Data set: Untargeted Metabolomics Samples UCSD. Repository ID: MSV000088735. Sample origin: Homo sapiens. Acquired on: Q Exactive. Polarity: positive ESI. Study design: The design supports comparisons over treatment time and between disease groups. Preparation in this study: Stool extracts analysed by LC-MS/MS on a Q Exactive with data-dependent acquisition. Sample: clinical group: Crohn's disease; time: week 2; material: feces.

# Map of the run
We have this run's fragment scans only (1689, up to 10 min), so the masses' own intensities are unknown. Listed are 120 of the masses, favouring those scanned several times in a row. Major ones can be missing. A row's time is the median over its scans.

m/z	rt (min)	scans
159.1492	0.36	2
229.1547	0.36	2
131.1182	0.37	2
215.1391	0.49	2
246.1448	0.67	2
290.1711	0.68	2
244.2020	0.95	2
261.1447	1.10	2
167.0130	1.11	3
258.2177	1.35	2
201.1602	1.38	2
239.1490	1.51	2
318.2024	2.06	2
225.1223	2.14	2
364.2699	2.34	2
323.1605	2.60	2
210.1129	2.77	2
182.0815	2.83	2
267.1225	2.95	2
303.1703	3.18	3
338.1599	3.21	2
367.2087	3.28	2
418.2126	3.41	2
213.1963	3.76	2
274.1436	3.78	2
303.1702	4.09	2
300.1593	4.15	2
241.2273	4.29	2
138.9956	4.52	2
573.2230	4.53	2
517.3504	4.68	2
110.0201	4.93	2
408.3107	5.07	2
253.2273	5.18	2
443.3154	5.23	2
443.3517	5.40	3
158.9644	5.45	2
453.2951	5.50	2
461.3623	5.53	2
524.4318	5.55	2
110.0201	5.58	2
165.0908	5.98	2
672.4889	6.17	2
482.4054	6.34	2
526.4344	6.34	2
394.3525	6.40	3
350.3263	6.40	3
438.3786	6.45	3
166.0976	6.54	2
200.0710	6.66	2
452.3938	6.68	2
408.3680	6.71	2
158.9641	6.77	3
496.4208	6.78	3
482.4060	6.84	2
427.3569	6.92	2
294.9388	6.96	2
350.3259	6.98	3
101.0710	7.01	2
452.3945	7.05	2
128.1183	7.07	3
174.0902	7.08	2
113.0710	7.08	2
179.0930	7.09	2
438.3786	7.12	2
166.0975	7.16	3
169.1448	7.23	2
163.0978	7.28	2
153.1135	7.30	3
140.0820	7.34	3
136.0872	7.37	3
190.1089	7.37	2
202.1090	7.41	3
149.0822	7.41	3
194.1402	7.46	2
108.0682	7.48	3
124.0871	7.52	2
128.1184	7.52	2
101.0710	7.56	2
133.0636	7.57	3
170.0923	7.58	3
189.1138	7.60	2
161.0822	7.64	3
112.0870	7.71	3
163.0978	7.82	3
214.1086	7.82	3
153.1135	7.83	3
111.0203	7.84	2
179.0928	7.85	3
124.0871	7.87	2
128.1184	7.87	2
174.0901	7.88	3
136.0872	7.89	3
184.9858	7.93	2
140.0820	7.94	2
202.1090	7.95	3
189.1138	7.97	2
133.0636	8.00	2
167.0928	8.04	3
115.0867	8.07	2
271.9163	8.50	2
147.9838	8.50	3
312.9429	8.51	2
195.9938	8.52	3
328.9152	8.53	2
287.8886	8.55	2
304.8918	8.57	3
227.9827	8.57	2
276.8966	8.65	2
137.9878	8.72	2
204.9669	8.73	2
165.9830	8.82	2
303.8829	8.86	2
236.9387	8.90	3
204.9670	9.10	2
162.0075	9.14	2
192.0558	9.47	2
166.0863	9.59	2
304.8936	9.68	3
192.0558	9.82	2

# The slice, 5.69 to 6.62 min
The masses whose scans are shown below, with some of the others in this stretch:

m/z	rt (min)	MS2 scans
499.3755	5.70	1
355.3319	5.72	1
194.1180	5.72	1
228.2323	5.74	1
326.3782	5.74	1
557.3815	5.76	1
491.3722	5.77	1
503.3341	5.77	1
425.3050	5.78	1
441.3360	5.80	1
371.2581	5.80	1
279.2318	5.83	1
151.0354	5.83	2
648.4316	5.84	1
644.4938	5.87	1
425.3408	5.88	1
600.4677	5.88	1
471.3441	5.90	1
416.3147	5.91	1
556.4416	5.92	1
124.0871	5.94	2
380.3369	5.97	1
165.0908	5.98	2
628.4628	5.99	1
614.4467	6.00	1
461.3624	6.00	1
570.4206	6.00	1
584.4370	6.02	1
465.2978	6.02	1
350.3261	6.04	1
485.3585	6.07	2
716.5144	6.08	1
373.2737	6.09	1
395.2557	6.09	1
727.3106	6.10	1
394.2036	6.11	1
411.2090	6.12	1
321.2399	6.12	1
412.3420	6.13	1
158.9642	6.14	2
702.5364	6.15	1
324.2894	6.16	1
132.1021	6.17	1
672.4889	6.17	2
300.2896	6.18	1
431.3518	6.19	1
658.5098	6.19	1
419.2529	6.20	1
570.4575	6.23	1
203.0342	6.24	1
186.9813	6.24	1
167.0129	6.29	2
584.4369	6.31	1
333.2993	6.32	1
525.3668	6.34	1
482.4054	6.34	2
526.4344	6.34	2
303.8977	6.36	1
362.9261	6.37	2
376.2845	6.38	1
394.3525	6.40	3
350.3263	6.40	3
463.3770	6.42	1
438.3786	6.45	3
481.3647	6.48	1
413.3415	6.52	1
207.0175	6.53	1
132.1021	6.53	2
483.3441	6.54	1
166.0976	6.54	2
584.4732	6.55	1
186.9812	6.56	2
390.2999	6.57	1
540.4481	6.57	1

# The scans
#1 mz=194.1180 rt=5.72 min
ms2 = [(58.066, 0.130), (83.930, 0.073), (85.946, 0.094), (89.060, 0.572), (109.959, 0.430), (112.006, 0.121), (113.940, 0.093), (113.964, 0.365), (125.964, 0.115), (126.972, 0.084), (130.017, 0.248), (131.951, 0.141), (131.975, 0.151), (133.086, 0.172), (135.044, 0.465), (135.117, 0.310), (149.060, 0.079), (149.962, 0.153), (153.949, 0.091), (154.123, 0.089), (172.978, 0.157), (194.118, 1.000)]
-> Best ion formula, uncertain: C11H16NO2+.

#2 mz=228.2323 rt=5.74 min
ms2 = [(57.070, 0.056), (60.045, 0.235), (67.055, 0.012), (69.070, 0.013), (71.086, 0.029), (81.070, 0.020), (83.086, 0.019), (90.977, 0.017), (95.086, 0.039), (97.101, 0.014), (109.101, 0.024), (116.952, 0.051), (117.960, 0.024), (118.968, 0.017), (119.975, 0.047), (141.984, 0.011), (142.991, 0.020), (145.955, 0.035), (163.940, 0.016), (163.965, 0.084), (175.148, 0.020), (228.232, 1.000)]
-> Ion C14H30NO+, likely [M+H]+ of C14H29NO; structure open. (p = 0.82).
Possible structures for C14H29NO [M+H]+ (probability): N-dodecylacetamide, CCCCCCCCCCCCNC(C)=O 48% | none of these 52%
Peak formulas, by exact mass: 228.232 C14H30NO+ precursor | 109.101 C8H13+ | 97.101 C7H13+ | 95.086 C7H11+ | 83.086 C6H11+ | 81.070 C6H9+ | 71.086 C5H11+ | 69.070 C5H9+ | 67.055 C5H7+ | 60.045 C2H6NO+ | 57.070 C4H9+

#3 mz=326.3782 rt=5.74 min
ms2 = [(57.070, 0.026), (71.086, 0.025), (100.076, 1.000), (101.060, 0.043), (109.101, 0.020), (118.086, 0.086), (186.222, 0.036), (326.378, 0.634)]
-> Best ion formula, uncertain: C22H48N+. This scan alone may not settle the call. Some main peaks are unassigned, so the spectrum may be mixed.

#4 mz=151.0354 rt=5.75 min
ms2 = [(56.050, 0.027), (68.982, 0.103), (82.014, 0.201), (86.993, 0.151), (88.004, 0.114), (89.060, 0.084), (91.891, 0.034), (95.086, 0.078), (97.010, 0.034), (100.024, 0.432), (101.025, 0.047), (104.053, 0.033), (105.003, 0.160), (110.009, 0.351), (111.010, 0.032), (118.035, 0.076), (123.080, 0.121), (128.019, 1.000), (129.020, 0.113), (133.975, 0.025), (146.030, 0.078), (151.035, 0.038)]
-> Probably not a sample metabolite as such: magnesium adduct ion, MgC5H7N2O2+. (p = 0.79)

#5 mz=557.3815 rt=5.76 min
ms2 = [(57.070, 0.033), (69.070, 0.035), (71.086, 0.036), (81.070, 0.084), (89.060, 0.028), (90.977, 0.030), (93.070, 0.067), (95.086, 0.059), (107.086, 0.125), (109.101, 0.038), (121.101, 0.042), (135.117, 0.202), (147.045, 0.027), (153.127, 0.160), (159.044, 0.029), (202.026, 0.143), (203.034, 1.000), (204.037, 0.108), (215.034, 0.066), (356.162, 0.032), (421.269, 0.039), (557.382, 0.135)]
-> Best ion formula, uncertain: C30H49N6O4+. This spectrum alone may not be enough to confirm it. (p = 0.73).
Possible structures for C30H48N6O4 [M+H]+ (probability): O=C(NCCCNCCCNCCCCNCCCNCCCNC(=O)c1ccccc1O)c1ccccc1O (in silico) 10% | O=C(NCCCNCCCNCCCCNCCCNCCCNC(=O)c1ccc(O)cc1)c1ccc(O)cc1 (in silico) 3% | none of these 87%
Peak formulas, by exact mass: 557.382 C30H49N6O4+ precursor | 203.034 C11H7O4+ | 202.026 C11H6O4+• | 153.127 C10H17O+ | 135.117 C10H15+ | 121.101 C9H13+ | 107.086 C8H11+ | 95.086 C7H11+ | 93.070 C7H9+ | 81.070 C6H9+

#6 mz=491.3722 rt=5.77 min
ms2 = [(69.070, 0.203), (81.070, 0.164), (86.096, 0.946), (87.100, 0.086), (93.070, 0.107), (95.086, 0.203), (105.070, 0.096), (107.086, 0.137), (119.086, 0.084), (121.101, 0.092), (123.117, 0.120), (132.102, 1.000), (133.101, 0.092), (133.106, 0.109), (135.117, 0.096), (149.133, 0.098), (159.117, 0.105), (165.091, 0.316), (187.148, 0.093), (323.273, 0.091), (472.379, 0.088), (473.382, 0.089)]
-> Fragments with one fitting formula: 165.091 C10H13O2+, 159.117 C12H15+, 149.133 C11H17+, 135.117 C10H15+, 133.101 C10H13+, 132.102 C6H14NO2+, 123.117 C9H15+, 121.101 C9H13+, 119.086 C9H11+, 107.086 C8H11+, 105.070 C8H9+, 95.086 C7H11+, 93.070 C7H9+, 86.096 C5H12N+, 81.070 C6H9+, 69.070 C5H9+.

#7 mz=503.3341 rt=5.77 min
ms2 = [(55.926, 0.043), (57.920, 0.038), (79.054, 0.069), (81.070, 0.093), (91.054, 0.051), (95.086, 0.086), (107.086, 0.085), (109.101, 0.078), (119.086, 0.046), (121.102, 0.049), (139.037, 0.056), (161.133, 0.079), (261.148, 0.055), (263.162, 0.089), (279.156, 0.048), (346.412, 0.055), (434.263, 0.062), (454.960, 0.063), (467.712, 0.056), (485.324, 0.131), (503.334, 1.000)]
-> Best ion formula, uncertain: C28H48NaO6+. (p = 0.75).
Peak formulas, by exact mass: 503.334 C28H48NaO6+ precursor | 485.324 C28H46NaO5+ (H2O lost) | 434.263 C23H39NaO6+• | 279.156 C14H24NaO4+ | 263.162 C14H24NaO3+ | 161.133 C12H17+ | 139.037 C5H8NaO3+ | 121.102 C9H13+ | 119.086 C9H11+ | 109.101 C8H13+ | 107.086 C8H11+ | 95.086 C7H11+ | 91.054 C7H7+ | 81.070 C6H9+ | 79.054 C6H7+

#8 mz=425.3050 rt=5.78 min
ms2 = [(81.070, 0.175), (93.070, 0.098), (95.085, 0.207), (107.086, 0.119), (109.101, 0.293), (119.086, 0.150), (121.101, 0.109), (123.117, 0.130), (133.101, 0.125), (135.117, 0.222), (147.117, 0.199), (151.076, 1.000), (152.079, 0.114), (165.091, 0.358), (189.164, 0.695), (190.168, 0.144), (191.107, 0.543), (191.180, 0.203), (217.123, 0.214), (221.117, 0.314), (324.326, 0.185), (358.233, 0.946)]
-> Best ion formula, uncertain: C28H41O3+. (p = 0.78).
Peak formulas, by exact mass: 221.117 C13H17O3+ | 217.123 C14H17O2+ | 191.180 C14H23+ | 191.107 C12H15O2+ | 189.164 C14H21+ | 165.091 C10H13O2+ | 151.076 C9H11O2+ | 147.117 C11H15+ | 135.117 C10H15+ | 133.101 C10H13+ | 123.117 C9H15+ | 121.101 C9H13+ | 119.086 C9H11+ | 109.101 C8H13+ | 107.086 C8H11+ | 95.085 C7H11+ | 93.070 C7H9+ | 81.070 C6H9+

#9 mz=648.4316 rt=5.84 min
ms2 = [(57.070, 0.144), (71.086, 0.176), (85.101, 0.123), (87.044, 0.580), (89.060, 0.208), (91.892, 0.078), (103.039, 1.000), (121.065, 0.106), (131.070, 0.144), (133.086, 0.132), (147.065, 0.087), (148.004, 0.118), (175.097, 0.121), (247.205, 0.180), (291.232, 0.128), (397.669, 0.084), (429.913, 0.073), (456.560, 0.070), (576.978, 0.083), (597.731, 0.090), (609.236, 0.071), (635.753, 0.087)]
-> Ion C33H62NO11+, likely [M+NH4]+ of C33H58O11; structure open. (p = 0.94).
Possible structures for C33H58O11 [M+NH4]+ (probability): CCCCCCCCCc1ccc(OCCOCCOCCOCCOCCOCCOCCOCCOCC(=O)O)cc1 (in silico) 11% | CCC(C)CCC(CC)c1ccc(OCCOCCOCCOCCOCCOCCOCCOCCOCC(=O)O)cc1 5% | none of these 84%
Peak formulas, by exact mass: 291.232 C19H31O2+ | 247.205 C17H27O+ | 175.097 C8H15O4+ | 147.065 C6H11O4+ | 133.086 C6H13O3+ | 131.070 C6H11O3+ | 121.065 C8H9O+ | 103.039 C4H7O3+ | 89.060 C4H9O2+ | 87.044 C4H7O2+ | 85.101 C6H13+ | 71.086 C5H11+ | 57.070 C4H9+

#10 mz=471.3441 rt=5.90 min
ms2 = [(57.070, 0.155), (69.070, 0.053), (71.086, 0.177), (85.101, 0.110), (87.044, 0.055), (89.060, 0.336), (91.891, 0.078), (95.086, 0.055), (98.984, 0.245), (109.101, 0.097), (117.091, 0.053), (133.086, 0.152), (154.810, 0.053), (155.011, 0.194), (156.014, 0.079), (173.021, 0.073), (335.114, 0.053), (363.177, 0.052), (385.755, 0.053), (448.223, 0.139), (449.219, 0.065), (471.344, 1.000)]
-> Ion C28H48NaO4+, likely [M+Na]+ of C28H48O4; structure open. Another ion of the same compound would help confirm this. (p = 0.80).
Peak formulas, by exact mass: 471.344 C28H48NaO4+ precursor | 173.021 C8H6NaO3+ | 117.091 C6H13O2+ | 109.101 C8H13+ | 95.086 C7H11+ | 87.044 C4H7O2+ | 85.101 C6H13+ | 71.086 C5H11+ | 69.070 C5H9+ | 57.070 C4H9+

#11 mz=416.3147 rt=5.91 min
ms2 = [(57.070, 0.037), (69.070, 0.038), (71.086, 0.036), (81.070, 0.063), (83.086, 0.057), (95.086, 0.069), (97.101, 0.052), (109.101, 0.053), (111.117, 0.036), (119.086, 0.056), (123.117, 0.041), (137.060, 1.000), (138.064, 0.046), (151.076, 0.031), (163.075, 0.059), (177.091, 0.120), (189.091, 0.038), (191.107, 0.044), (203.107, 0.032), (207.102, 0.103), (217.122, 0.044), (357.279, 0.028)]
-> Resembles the [M+H]+ spectrum of FA 18:2 amide of benzylamine (m/z 370.3104); the precursor differs by +CH2O2. Likely C26H41NO3, observed as [M+H]+. The link is tentative.
Peak formulas, by exact mass: 163.075 C10H11O2+ | 151.076 C9H11O2+ | 137.060 C8H9O2+ | 123.117 C9H15+ | 109.101 C8H13+ | 97.101 C7H13+ | 95.086 C7H11+ | 83.086 C6H11+ | 81.070 C6H9+ | 69.070 C5H9+ | 57.070 C4H9+

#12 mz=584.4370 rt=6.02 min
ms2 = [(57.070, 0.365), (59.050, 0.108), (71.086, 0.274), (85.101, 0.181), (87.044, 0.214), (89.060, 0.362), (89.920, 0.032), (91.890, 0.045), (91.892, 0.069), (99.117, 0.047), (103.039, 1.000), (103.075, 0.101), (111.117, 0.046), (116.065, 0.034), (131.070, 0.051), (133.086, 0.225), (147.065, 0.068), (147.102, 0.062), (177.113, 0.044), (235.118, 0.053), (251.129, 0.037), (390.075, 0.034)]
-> Ion C29H62NO10+, likely [M+NH4]+ of C29H58O10; structure open. (p = 0.97).
Possible structures for C29H58O10 [M+NH4]+ (probability): CCCCCCCCCCCCCOCCOCCOCCOCCOCCOCCOCCOCC(=O)O 50% | none of these 50%
Peak formulas, by exact mass: 235.118 C10H19O6+ | 177.113 C8H17O4+ | 147.102 C7H15O3+ | 147.065 C6H11O4+ | 133.086 C6H13O3+ | 131.070 C6H11O3+ | 111.117 C8H15+ | 103.075 C5H11O2+ | 103.039 C4H7O3+ | 99.117 C7H15+ | 89.060 C4H9O2+ | 87.044 C4H7O2+ | 85.101 C6H13+ | 71.086 C5H11+ | 59.050 C3H7O+ | 57.070 C4H9+

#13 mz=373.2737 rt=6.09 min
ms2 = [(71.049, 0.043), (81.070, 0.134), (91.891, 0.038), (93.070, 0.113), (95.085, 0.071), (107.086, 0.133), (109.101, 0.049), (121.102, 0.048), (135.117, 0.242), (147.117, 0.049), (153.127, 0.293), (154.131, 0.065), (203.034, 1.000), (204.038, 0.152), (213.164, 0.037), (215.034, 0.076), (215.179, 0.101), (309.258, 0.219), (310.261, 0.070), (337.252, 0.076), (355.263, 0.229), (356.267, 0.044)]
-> Ion formula C24H37O3+; adduct and structure open. (p = 0.99).
Peak formulas, by exact mass: 355.263 C24H35O2+ (H2O lost) | 337.252 C24H33O+ (2 H2O lost) | 309.258 C23H33+ (CH2O2 + H2O lost) | 215.179 C16H23+ | 153.127 C10H17O+ | 147.117 C11H15+ | 135.117 C10H15+ | 121.102 C9H13+ | 109.101 C8H13+ | 107.086 C8H11+ | 95.085 C7H11+ | 93.070 C7H9+ | 81.070 C6H9+ | 71.049 C4H7O+

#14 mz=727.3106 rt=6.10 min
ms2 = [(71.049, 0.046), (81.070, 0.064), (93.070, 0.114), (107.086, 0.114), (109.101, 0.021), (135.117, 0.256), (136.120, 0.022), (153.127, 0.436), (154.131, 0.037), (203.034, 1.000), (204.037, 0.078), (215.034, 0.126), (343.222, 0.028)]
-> Ion formula C42H47O11+; adduct and structure open. (p = 0.93).
Peak formulas, by exact mass: 215.034 C12H7O4+ | 203.034 C11H7O4+ | 153.127 C10H17O+ | 135.117 C10H15+ | 107.086 C8H11+ | 93.070 C7H9+ | 81.070 C6H9+ | 71.049 C4H7O+

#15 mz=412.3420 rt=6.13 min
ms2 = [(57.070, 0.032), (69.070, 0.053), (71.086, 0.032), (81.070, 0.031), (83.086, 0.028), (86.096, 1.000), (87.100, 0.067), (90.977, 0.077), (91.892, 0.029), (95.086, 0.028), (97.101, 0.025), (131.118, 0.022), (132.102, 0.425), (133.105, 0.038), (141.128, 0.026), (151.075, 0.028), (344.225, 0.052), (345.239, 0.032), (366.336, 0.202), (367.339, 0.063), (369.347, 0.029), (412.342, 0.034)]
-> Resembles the [M+H]+ spectrum of a known compound (CCCCCCCCCCCCCCC(=O)NC(CC(C)C)C(=O)O, m/z 356.3159); the precursor differs by +C3H4O. Ion C24H46NO4+, neutral C24H45NO4. Treat the relationship as a lead only.
Peak formulas, by exact mass: 412.342 C24H46NO4+ precursor | 366.336 C23H44NO2+ (CH2O2 lost) | 141.128 C9H17O+ | 132.102 C6H14NO2+ | 97.101 C7H13+ | 95.086 C7H11+ | 86.096 C5H12N+ | 83.086 C6H11+ | 81.070 C6H9+ | 71.086 C5H11+ | 69.070 C5H9+ | 57.070 C4H9+

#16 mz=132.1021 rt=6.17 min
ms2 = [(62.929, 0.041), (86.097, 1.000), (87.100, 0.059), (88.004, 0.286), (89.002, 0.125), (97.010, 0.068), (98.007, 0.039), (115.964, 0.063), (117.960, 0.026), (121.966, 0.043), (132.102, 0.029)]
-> Ion C6H14NO2+, likely [M+H]+ of C6H13NO2; structure open. (p = 0.99). Likely class: Carboxylic acids and derivatives.
Possible structures for C6H13NO2 [M+H]+ (probability): Leucine, CC(C)CC(N)C(=O)O 13% | Isoleucine, CCC(C)C(N)C(=O)O 6% | Norleucine, CCCCC(N)C(=O)O 4% | none of these 77%
Peak formulas, by exact mass: 132.102 C6H14NO2+ precursor | 86.097 C5H12N+ (CH2O2 lost)

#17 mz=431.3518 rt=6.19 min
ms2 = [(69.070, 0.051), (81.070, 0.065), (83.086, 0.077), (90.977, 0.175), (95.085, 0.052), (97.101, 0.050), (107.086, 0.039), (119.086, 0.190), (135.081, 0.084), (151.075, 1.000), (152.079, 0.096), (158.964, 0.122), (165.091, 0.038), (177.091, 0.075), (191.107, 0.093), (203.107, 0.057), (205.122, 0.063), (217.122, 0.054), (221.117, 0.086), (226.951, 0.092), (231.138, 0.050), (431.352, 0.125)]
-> Ion formula C28H47O3+; adduct and structure open. (p = 0.97).
Peak formulas, by exact mass: 431.352 C28H47O3+ precursor | 231.138 C15H19O2+ | 221.117 C13H17O3+ | 217.122 C14H17O2+ | 205.122 C13H17O2+ | 203.107 C13H15O2+ | 191.107 C12H15O2+ | 177.091 C11H13O2+ | 151.075 C9H11O2+ | 135.081 C9H11O+ | 119.086 C9H11+ | 97.101 C7H13+ | 95.085 C7H11+ | 83.086 C6H11+ | 81.070 C6H9+ | 69.070 C5H9+

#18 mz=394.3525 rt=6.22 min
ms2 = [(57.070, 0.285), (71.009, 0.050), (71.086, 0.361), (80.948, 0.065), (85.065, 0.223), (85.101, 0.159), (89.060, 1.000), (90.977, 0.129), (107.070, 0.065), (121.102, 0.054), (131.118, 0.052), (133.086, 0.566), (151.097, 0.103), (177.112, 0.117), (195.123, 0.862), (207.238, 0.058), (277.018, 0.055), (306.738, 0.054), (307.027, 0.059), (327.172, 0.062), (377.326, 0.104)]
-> Ion C21H48NO5+, likely [M+NH4]+ of C21H44O5; structure open. (p = 0.96).
Peak formulas, by exact mass: 377.326 C21H45O5+ (NH3 lost) | 195.123 C8H19O5+ | 151.097 C6H15O4+ | 121.102 C9H13+ | 107.070 C4H11O3+ | 85.101 C6H13+ | 85.065 C5H9O+ | 71.086 C5H11+ | 57.070 C4H9+

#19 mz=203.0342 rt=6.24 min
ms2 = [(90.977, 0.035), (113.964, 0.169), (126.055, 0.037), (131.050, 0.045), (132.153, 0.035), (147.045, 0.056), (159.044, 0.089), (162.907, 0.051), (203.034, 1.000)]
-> Best ion formula, uncertain: C11H7O4+.

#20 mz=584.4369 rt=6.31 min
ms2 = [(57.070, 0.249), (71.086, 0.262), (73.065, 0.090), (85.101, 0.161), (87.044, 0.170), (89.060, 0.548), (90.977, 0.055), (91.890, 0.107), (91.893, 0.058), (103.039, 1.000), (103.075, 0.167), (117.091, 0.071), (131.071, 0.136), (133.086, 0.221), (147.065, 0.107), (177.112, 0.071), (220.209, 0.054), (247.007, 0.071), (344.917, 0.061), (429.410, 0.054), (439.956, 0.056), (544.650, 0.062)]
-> Ion C29H62NO10+, likely [M+NH4]+ of C29H58O10; structure open. (p = 0.96).
Possible structures for C29H58O10 [M+NH4]+ (probability): CCCCCCCCCCCCCOCCOCCOCCOCCOCCOCCOCCOCC(=O)O 50% | none of these 50%
Peak formulas, by exact mass: 177.112 C8H17O4+ | 147.065 C6H11O4+ | 133.086 C6H13O3+ | 131.071 C6H11O3+ | 117.091 C6H13O2+ | 103.075 C5H11O2+ | 103.039 C4H7O3+ | 89.060 C4H9O2+ | 87.044 C4H7O2+ | 85.101 C6H13+ | 73.065 C4H9O+ | 71.086 C5H11+ | 57.070 C4H9+

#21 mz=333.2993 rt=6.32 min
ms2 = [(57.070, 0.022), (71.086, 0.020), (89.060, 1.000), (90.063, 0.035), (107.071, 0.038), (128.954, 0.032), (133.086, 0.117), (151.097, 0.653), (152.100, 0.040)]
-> [M+H]+ of C19H40O4; probably 2-[2-(2-tridecoxyethoxy)ethoxy]ethanol, CCCCCCCCCCCCCOCCOCCOCCO or a near isomer. (p = 0.70).
Peak formulas, by exact mass: 151.097 C6H15O4+

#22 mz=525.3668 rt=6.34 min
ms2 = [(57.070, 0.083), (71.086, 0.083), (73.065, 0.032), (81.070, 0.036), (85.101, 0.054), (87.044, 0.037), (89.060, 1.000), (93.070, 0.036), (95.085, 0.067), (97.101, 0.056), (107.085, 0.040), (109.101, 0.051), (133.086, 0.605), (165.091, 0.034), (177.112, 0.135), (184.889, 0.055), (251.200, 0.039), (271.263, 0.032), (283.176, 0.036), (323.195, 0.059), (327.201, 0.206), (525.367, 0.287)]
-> Fragments with one fitting formula: 133.086 C6H13O3+, 109.101 C8H13+, 97.101 C7H13+, 95.085 C7H11+, 89.060 C4H9O2+, 85.101 C6H13+, 71.086 C5H11+, 57.070 C4H9+. Tentative formulas, best first: C25H54N2O7P+ 0.09.

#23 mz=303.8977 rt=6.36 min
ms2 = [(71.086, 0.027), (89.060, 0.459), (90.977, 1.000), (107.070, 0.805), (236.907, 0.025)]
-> Fragments with one fitting formula: 89.060 C4H9O2+.

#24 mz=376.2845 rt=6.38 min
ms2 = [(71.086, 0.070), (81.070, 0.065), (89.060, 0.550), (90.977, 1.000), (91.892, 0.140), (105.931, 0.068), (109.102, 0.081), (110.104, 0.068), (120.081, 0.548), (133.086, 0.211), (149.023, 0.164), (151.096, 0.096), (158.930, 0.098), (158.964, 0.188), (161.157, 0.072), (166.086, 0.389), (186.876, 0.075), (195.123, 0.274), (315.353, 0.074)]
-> Best ion formula, uncertain: C23H38NO3+. (p = 0.75).
Possible structures for C23H37NO3 [M+H]+ (probability): N-Tetradecanoylphenylalanine, CCCCCCCCCCCCCC(=O)NC(Cc1ccccc1)C(=O)O 11% | none of these 89%
Peak formulas, by exact mass: 166.086 C9H12NO2+ | 149.023 C8H5O3+ | 120.081 C8H10N+ | 109.102 C8H13+ | 81.070 C6H9+ | 71.086 C5H11+

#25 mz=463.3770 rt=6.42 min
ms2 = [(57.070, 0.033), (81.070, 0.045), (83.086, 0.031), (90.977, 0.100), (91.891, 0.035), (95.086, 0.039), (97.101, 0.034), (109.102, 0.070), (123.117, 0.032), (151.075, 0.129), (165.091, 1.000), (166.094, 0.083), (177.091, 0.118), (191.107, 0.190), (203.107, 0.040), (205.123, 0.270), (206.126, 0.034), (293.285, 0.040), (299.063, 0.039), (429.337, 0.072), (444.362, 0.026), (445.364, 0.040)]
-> Ion C29H51O4+, likely [M+H]+ of C29H50O4; structure open. (p = 0.92).
Peak formulas, by exact mass: 429.337 C28H45O3+ | 205.123 C13H17O2+ | 203.107 C13H15O2+ | 191.107 C12H15O2+ | 177.091 C11H13O2+ | 165.091 C10H13O2+ | 151.075 C9H11O2+ | 109.102 C8H13+ | 81.070 C6H9+

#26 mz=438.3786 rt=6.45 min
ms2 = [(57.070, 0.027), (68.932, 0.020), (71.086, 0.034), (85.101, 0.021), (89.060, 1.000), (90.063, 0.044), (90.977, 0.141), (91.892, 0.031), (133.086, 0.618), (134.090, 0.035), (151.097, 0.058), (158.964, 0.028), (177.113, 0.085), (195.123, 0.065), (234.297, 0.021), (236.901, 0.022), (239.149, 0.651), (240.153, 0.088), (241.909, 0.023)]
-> Ion C23H52NO6+, likely [M+NH4]+ of C23H48O6; structure open. (p = 0.90).
Possible structures for C23H48O6 [M+NH4]+ (probability): 2-[2-[2-[2-(2-tridecoxyethoxy)ethoxy]ethoxy]ethoxy]ethanol, CCCCCCCCCCCCCOCCOCCOCCOCCOCCO 13% | CCCCCCCCCCCC(C)OCCOCCOCCOCCOCCO (in silico) 8% | CCCCCCCC(CCCCC)OCCOCCOCCOCCOCCO 3% | none of these 76%
Peak formulas, by exact mass: 239.149 C10H23O6+ | 195.123 C8H19O5+ | 151.097 C6H15O4+

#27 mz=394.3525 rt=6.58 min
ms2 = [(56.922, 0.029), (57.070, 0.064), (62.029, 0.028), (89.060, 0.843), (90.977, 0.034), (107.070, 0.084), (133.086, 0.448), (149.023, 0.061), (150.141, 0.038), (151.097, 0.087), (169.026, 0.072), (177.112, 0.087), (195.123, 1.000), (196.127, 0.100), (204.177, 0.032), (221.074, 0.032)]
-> Ion C21H48NO5+, likely [M+NH4]+ of C21H44O5; structure open. (p = 0.98). Likely class: Organooxygen compounds.
Possible structures for C21H44O5 [M+NH4]+ (probability): 2-[2-[2-(2-tridecoxyethoxy)ethoxy]ethoxy]ethanol, CCCCCCCCCCCCCOCCOCCOCCOCCO 13% | 2-[2-[2-(2-tridecan-7-yloxyethoxy)ethoxy]ethoxy]ethanol, CCCCCCC(CCCCCC)OCCOCCOCCOCCO 6% | CCCCCCCCCCCC(C)OCCOCCOCCOCCO (in silico) 4% | none of these 77%
Peak formulas, by exact mass: 195.123 C8H19O5+ | 151.097 C6H15O4+ | 107.070 C4H11O3+ | 57.070 C4H9+

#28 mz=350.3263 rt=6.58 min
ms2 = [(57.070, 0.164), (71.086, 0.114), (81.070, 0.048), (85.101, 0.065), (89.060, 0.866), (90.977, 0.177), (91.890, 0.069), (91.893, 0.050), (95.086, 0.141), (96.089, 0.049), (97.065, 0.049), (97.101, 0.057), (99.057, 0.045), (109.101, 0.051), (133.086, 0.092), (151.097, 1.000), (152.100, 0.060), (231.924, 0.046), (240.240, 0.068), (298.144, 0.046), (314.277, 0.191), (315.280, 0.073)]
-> This mass peaks at the same time as that of scan 21, and the two masses fit one molecule, C19H40O4, as [M+H]+ there and [M+NH4]+ here. So this ion is probably C19H44NO4+.
Possible structures for C19H40O4 [M+NH4]+ (probability): 2-[2-(2-tridecoxyethoxy)ethoxy]ethanol, CCCCCCCCCCCCCOCCOCCOCCO 50% | 2-[2-(2-tridecan-2-yloxyethoxy)ethoxy]ethanol, CCCCCCCCCCCC(C)OCCOCCOCCO 9% | none of these 41%
Peak formulas, by exact mass: 151.097 C6H15O4+ | 109.101 C8H13+ | 97.101 C7H13+ | 97.065 C6H9O+ | 95.086 C7H11+ | 85.101 C6H13+ | 81.070 C6H9+ | 71.086 C5H11+ | 57.070 C4H9+

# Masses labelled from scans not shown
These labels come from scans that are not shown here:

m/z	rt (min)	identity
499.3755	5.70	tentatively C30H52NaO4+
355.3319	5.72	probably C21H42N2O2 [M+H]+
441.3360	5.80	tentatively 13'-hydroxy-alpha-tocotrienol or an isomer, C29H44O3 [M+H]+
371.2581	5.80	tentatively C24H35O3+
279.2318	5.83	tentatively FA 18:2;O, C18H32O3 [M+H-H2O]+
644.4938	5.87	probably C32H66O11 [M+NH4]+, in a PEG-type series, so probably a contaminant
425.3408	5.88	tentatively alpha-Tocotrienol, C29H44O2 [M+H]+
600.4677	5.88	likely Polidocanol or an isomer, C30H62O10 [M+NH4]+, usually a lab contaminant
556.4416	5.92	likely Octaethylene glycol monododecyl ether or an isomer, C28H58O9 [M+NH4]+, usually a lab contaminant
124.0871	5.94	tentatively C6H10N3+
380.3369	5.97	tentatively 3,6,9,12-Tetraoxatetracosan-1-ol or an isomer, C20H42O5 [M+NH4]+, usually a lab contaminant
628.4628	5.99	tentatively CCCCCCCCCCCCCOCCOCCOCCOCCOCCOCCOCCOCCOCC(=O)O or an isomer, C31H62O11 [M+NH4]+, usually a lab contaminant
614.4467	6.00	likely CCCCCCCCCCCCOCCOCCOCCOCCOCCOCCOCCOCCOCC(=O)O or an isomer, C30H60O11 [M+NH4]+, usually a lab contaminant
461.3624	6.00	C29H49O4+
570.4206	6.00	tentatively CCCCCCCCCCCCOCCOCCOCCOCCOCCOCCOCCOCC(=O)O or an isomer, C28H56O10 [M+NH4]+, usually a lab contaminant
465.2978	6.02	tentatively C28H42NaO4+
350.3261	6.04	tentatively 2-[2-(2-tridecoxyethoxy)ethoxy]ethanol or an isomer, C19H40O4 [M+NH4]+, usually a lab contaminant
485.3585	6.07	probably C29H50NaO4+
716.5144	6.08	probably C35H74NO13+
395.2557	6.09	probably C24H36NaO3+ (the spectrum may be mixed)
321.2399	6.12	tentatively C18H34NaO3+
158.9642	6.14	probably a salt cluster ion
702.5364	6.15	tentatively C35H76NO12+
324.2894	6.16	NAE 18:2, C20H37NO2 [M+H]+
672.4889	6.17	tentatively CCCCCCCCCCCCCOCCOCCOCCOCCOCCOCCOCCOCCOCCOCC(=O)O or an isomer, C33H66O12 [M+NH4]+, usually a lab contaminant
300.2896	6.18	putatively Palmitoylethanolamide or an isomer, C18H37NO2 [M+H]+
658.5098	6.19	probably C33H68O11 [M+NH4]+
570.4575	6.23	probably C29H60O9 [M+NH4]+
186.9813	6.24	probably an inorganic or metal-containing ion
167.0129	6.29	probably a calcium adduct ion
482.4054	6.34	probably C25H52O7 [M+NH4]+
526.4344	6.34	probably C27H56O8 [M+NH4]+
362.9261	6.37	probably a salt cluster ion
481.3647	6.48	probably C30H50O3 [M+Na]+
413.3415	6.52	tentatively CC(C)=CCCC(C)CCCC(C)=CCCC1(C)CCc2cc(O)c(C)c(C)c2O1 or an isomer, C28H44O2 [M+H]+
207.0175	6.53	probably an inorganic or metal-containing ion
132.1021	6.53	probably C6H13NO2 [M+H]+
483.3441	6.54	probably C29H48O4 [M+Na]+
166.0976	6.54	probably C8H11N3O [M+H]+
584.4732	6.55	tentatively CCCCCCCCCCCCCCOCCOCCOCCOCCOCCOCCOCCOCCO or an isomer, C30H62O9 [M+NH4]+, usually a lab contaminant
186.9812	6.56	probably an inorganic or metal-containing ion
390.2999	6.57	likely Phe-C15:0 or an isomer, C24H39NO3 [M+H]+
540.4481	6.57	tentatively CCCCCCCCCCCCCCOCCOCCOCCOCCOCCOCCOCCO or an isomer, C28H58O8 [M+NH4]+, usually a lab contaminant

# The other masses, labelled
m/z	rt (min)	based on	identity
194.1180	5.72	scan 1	tentatively C11H16NO2+
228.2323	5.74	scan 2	probably C14H29NO [M+H]+
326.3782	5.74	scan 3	tentatively C22H48N+ (the spectrum may be mixed)
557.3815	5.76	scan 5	tentatively C30H49N6O4+
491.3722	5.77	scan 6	not assigned
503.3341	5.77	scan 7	tentatively C28H48NaO6+
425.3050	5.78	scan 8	tentatively C28H41O3+
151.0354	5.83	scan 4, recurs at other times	probably a magnesium adduct ion (perhaps background, or a peak's tail)
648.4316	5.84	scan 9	probably C33H58O11 [M+NH4]+
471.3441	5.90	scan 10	probably C28H48O4 [M+Na]+
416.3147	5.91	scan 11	probably C26H41NO3 [M+H]+
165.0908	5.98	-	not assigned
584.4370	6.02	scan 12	probably C29H58O10 [M+NH4]+
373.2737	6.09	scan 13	C24H37O3+
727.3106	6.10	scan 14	C42H47O11+
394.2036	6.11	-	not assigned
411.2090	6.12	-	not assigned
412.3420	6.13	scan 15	probably C24H45NO4 [M+H]+
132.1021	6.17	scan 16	probably C6H13NO2 [M+H]+
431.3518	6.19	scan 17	C28H47O3+
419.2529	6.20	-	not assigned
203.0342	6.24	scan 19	tentatively C11H7O4+
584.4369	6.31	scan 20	probably C29H58O10 [M+NH4]+
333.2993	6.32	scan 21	likely 2-[2-(2-tridecoxyethoxy)ethoxy]ethanol or an isomer, C19H40O4 [M+H]+, usually a lab contaminant
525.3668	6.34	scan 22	not assigned
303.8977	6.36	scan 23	not assigned
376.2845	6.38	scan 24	tentatively C23H38NO3+
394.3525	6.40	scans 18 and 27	probably C21H44O5 [M+NH4]+
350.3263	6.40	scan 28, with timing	probably [M+NH4]+ of the molecule that gives 333.2993 (likely 2-[2-(2-tridecoxyethoxy)ethoxy]ethanol or an isomer), usually a lab contaminant
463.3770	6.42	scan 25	probably C29H50O4 [M+H]+
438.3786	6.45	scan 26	probably C23H48O6 [M+NH4]+

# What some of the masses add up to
- At 6.32 min, 2 masses probably come from one molecule, likely 2-[2-(2-tridecoxyethoxy)ethoxy]ethanol or an isomer (C19H40O4), usually a lab contaminant: 333.2993 [M+H]+ and 350.3263 [M+NH4]+.